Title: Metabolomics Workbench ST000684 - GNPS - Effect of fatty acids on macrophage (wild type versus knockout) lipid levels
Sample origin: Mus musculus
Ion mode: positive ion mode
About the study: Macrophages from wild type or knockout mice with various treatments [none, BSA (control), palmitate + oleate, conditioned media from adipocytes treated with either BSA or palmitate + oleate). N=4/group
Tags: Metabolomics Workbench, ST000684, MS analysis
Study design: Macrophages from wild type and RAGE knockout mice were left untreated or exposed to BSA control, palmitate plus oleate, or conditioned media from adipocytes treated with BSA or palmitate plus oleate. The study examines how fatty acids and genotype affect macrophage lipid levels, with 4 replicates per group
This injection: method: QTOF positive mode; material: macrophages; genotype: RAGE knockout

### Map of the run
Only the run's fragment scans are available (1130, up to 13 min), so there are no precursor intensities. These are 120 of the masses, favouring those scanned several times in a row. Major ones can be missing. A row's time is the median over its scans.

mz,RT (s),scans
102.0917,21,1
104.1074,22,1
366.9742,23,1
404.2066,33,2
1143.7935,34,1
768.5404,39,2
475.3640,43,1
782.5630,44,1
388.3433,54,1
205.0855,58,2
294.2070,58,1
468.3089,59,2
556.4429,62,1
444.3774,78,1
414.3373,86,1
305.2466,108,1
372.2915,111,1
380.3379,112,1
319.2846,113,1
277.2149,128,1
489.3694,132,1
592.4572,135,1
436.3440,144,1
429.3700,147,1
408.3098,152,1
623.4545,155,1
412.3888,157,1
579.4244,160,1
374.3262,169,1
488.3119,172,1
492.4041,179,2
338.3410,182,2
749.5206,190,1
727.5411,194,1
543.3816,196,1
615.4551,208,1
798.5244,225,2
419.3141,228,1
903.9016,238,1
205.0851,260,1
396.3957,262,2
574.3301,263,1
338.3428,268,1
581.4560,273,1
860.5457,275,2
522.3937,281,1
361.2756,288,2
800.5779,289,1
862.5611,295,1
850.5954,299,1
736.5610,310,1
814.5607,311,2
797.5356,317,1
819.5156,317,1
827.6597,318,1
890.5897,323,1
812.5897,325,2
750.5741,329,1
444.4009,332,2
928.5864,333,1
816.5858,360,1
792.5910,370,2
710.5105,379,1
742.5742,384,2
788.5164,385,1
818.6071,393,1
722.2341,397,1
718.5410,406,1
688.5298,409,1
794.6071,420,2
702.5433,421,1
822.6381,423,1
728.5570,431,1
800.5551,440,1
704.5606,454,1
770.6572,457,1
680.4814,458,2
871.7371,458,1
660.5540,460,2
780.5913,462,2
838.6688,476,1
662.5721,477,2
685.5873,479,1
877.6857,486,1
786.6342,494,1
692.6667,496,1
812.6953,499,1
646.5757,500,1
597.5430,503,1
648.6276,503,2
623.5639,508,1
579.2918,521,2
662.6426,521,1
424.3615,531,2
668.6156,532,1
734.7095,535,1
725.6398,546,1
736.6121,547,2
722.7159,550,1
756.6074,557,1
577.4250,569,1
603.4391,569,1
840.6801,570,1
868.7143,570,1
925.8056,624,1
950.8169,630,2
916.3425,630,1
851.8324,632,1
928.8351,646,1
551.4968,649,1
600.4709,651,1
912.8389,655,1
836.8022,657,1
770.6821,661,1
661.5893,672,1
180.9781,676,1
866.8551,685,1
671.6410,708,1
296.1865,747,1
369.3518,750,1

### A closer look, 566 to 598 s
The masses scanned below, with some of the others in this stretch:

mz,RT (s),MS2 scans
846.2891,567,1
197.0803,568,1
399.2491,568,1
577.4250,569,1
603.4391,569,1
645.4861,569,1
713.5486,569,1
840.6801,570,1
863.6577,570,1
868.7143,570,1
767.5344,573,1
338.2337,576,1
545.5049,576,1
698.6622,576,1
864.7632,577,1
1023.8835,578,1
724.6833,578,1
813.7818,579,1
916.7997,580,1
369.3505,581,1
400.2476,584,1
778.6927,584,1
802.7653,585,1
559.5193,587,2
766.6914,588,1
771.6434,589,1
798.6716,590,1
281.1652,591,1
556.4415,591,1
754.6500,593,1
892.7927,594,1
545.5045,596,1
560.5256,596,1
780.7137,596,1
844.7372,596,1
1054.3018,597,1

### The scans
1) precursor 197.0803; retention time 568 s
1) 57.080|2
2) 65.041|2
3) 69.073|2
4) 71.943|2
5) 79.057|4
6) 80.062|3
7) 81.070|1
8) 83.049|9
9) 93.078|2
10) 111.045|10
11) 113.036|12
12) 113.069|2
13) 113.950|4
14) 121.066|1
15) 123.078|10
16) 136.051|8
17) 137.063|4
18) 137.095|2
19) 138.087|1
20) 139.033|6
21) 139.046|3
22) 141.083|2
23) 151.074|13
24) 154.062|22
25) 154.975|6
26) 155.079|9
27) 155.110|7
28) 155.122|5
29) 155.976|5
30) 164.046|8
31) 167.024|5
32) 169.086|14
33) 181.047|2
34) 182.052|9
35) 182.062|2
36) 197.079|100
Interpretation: Losses from the precursor: CO to 169.086, CH2O2 to 151.074. Low-mass fragments fit 121.066 C8H9O+, 81.070 C6H9+. No confident formula. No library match.

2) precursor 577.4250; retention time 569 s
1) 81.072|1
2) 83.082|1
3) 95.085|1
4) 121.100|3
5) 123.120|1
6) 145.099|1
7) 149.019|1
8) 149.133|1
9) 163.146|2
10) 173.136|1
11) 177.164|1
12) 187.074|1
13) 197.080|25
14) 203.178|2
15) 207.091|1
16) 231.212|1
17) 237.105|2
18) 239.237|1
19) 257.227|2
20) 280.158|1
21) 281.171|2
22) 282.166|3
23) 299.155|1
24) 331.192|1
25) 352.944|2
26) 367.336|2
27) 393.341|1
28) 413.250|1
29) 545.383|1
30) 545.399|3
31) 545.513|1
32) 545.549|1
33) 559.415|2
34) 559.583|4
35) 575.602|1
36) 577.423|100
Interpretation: Best ion formula, uncertain: C38H57O4+. Estimated probability 0.54.
Peaks: 577.423 C38H57O4+ (precursor); 559.415 C38H55O3+ loss of H2O; 545.399 C37H53O3+ loss of CH4O; 367.336 C27H43+; 331.192 C20H27O4+; 257.227 C19H29+; 197.080 C10H13O4+; 149.133 C11H17+; 95.085 C7H11+

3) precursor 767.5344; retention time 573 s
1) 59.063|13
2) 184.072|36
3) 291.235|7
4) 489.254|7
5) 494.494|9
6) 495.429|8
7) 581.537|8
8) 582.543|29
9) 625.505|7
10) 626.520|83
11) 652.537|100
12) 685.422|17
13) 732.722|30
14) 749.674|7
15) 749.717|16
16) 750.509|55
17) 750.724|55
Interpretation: Best ion formula, uncertain: C42H76N2O8P+.

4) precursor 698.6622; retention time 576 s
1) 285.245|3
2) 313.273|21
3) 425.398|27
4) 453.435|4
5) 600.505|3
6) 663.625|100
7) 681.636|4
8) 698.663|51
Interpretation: DG 16:0_24:0, C43H84O5, [M+NH4]+; diacylglycerol by its class-specific fragments.
Peaks: 698.663 C43H88NO5+ (precursor); 663.625 C43H83O4+ loss of H2O + NH3; 425.398 C27H53O3+; 313.273 C19H37O3+

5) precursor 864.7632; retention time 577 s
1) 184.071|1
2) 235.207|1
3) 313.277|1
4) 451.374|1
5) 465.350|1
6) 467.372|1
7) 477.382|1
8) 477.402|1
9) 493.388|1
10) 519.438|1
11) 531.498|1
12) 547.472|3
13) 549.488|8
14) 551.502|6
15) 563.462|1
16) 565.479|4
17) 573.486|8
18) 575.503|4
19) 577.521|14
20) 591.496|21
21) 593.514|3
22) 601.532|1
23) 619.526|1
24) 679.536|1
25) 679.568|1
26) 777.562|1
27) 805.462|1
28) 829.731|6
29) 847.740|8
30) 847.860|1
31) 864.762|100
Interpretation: Best ion formula, uncertain: C53H102NO7+.
Peaks: 864.762 C53H102NO7+ (precursor); 847.740 C53H99O7+ loss of NH3; 829.731 C53H97O6+ loss of H2O + NH3; 619.526 C39H71O5+; 593.514 C37H69O5+; 591.496 C37H67O5+; 577.521 C37H69O4+; 575.503 C37H67O4+; 565.479 C35H65O5+; 551.502 C35H67O4+; 549.488 C35H65O4+; 547.472 C35H63O4+; 519.438 C33H59O4+; 493.388 C30H53O5+; 467.372 C28H51O5+

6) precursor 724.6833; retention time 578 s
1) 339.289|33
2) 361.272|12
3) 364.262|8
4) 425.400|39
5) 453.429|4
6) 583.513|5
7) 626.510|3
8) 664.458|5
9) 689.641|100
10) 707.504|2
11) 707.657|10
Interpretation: Lipid: DG 18:1_24:0 (C45H86O5, [M+NH4]+).
Peaks: 707.657 C45H87O5+ loss of NH3; 689.641 C45H85O4+ loss of H2O + NH3; 453.429 C29H57O3+; 425.400 C27H53O3+; 361.272 C23H37O3+; 339.289 C21H39O3+

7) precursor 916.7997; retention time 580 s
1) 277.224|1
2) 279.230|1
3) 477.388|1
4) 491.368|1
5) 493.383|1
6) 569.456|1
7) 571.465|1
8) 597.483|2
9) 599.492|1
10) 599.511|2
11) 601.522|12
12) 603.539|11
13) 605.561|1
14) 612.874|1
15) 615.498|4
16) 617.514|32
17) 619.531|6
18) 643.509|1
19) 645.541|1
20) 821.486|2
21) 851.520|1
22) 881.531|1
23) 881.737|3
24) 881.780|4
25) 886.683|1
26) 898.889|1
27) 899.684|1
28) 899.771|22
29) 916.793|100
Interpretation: Likely formula C57H102O7 ([M+NH4]+, ion C57H106NO7+). Estimated probability 0.96. Class: Glycerolipids.
Peaks: 916.793 C57H106NO7+ (precursor); 899.771 C57H103O7+ loss of NH3; 619.531 C39H71O5+; 617.514 C39H69O5+; 615.498 C39H67O5+; 603.539 C39H71O4+; 601.522 C39H69O4+; 493.383 C37H49+

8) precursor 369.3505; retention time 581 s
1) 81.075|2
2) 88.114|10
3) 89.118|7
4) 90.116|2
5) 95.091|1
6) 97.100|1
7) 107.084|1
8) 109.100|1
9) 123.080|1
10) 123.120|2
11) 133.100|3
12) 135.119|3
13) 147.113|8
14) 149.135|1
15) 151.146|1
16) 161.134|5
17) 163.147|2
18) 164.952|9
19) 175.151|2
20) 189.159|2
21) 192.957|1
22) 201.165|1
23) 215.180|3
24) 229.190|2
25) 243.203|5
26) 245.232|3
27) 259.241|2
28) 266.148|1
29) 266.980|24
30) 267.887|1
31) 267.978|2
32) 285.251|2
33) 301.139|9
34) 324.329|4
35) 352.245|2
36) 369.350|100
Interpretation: Best ion formula, uncertain: C27H45+. A better scan would help confirm this.

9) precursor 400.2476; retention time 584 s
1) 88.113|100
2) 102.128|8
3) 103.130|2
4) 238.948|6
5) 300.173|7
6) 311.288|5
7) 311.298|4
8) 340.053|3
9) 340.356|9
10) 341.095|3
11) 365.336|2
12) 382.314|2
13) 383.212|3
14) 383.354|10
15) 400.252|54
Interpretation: Low-mass fragments fit 102.128 C6H16N+, 88.113 C5H14N+. Tentative formulas, best first: C24H34NO4+ 0.16. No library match.

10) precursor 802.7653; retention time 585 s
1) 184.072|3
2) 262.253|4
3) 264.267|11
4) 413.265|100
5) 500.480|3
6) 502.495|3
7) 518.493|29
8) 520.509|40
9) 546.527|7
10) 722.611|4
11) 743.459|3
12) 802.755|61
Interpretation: Best ion formula, uncertain: C52H100NO4+. A better scan would help confirm this.

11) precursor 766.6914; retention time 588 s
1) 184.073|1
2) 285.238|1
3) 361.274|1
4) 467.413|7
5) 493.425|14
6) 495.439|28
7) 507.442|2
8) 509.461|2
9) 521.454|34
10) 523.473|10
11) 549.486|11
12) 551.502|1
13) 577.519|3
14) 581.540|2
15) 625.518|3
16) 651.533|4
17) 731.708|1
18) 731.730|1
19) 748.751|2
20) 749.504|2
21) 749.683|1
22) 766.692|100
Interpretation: [M+NH4]+ of TG 44:1, C47H88O6 (rule-based lipid annotation).
Peaks: 766.692 C47H92NO6+ (precursor); 577.519 C37H69O4+; 549.486 C35H65O4+; 523.473 C33H63O4+; 521.454 C33H61O4+; 509.461 C32H61O4+; 507.442 C32H59O4+; 495.439 C31H59O4+; 493.425 C31H57O4+; 467.413 C29H55O4+

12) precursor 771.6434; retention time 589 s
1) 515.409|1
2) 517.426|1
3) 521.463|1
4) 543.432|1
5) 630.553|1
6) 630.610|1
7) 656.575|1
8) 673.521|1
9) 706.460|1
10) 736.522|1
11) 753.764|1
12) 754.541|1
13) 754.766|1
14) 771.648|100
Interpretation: Comes out with scan 11, and together they fit one molecule, C47H88O6, as [M+NH4]+ there and [M+Na]+ here. Going by this scan only: Best ion formula, uncertain: C49H87O6+. A better scan would help confirm this.

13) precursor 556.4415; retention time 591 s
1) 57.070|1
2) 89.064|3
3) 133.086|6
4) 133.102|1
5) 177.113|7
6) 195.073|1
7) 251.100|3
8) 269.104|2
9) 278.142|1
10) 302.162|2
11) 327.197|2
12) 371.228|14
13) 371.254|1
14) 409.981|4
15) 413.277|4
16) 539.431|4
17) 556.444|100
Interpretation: [M+NH4]+ of C28H58O9; a weak lead is Octaethylene glycol monododecyl ether, CCCCCCCCCCCCOCCOCCOCCOCCOCCOCCOCCOCCO or something close to it. Estimated probability 0.52. Class: Organooxygen compounds.
Candidates for C28H58O9 [M+NH4]+, with the chance of each: Octaethylene glycol monododecyl ether, CCCCCCCCCCCCOCCOCCOCCOCCOCCOCCOCCOCCO 32%; CCCCCCCCCCC(C)OCCOCCOCCOCCOCCOCCOCCOCCO (in silico) 4%; not listed 64%
Peaks: 556.444 C28H62NO9+ (precursor); 413.277 C19H41O9+; 371.228 C16H35O9+; 177.113 C8H17O4+; 133.102 C10H13+; 133.086 C6H13O3+; 57.070 C4H9+

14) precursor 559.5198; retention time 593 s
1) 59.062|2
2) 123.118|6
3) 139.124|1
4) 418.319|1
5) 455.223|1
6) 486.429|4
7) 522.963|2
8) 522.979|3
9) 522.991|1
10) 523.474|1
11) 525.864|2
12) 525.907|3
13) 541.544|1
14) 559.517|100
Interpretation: Low-mass fragments fit 139.124 C8H15N2+, 123.118 C9H15+. No confident formula. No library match.

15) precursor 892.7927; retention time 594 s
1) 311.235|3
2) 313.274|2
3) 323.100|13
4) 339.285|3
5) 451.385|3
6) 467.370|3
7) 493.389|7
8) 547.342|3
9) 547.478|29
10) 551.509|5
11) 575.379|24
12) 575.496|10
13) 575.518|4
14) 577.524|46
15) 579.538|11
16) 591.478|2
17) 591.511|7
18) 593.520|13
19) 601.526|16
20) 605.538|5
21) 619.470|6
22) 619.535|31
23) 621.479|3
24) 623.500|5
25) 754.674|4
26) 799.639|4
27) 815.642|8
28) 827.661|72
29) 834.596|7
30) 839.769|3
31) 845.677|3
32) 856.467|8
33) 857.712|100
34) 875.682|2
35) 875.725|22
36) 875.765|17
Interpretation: Best ion formula, uncertain: C55H106NO7+.

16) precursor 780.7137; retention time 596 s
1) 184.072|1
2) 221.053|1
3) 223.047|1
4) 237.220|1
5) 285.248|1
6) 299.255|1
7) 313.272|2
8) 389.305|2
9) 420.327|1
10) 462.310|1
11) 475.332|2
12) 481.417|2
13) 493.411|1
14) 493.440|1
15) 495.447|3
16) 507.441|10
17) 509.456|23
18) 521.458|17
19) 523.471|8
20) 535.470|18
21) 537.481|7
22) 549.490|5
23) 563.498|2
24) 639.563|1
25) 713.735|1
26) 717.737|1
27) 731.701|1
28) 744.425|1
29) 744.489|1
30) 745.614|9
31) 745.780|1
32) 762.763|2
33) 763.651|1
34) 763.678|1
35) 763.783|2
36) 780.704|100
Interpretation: Best ion formula, uncertain: C48H94NO6+.
Peaks: 780.704 C48H94NO6+ (precursor); 549.490 C35H65O4+; 535.470 C34H63O4+; 523.471 C33H63O4+; 521.458 C33H61O4+; 509.456 C32H61O4+; 507.441 C32H59O4+; 389.305 C25H41O3+; 313.272 C19H37O3+; 237.220 C16H29O+

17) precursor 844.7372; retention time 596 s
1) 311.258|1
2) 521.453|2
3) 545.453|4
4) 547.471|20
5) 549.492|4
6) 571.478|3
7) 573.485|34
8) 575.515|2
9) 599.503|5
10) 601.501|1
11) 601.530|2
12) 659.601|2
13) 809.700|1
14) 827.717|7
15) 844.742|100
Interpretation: Level 3: TG 50:4 | C53H94O6 | [M+NH4]+. Only the total of carbons and double bonds is known.
Peaks: 844.742 C53H98NO6+ (precursor); 827.717 C53H95O6+ loss of NH3; 659.601 C43H79O4+; 599.503 C39H67O4+; 573.485 C37H65O4+; 549.492 C35H65O4+; 547.471 C35H63O4+; 545.453 C35H61O4+; 521.453 C33H61O4+

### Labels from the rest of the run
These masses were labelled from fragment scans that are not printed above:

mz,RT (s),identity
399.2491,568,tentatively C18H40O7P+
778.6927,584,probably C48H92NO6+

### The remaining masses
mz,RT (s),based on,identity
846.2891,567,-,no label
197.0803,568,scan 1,no label
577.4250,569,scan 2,tentatively C38H57O4+
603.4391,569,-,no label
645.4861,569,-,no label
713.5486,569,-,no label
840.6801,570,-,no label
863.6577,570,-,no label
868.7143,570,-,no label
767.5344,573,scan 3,tentatively C42H76N2O8P+
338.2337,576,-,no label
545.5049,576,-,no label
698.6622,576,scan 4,"DG 16:0_24:0, C43H84O5 [M+NH4]+"
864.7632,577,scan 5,tentatively C53H102NO7+
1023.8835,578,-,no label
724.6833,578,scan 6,"DG 18:1_24:0, C45H86O5 [M+NH4]+"
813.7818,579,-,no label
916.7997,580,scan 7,probably C57H102O7 [M+NH4]+
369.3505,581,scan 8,tentatively C27H45+
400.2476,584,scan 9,no label
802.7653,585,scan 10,tentatively C52H100NO4+
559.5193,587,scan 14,no label
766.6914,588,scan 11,"TG 44:1, C47H88O6 [M+NH4]+"
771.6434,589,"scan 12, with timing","tentatively C49H87O6+, though it may just be [M+Na]+ of the molecule that gives 766.6914 (TG 44:1)"
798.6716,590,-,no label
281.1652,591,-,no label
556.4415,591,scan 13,"tentatively Octaethylene glycol monododecyl ether or an isomer, C28H58O9 [M+NH4]+, usually a lab contaminant"
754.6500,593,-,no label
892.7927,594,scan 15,tentatively C55H106NO7+
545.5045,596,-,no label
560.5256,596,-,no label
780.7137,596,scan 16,tentatively C48H94NO6+
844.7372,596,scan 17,"TG 50:4, C53H94O6 [M+NH4]+"
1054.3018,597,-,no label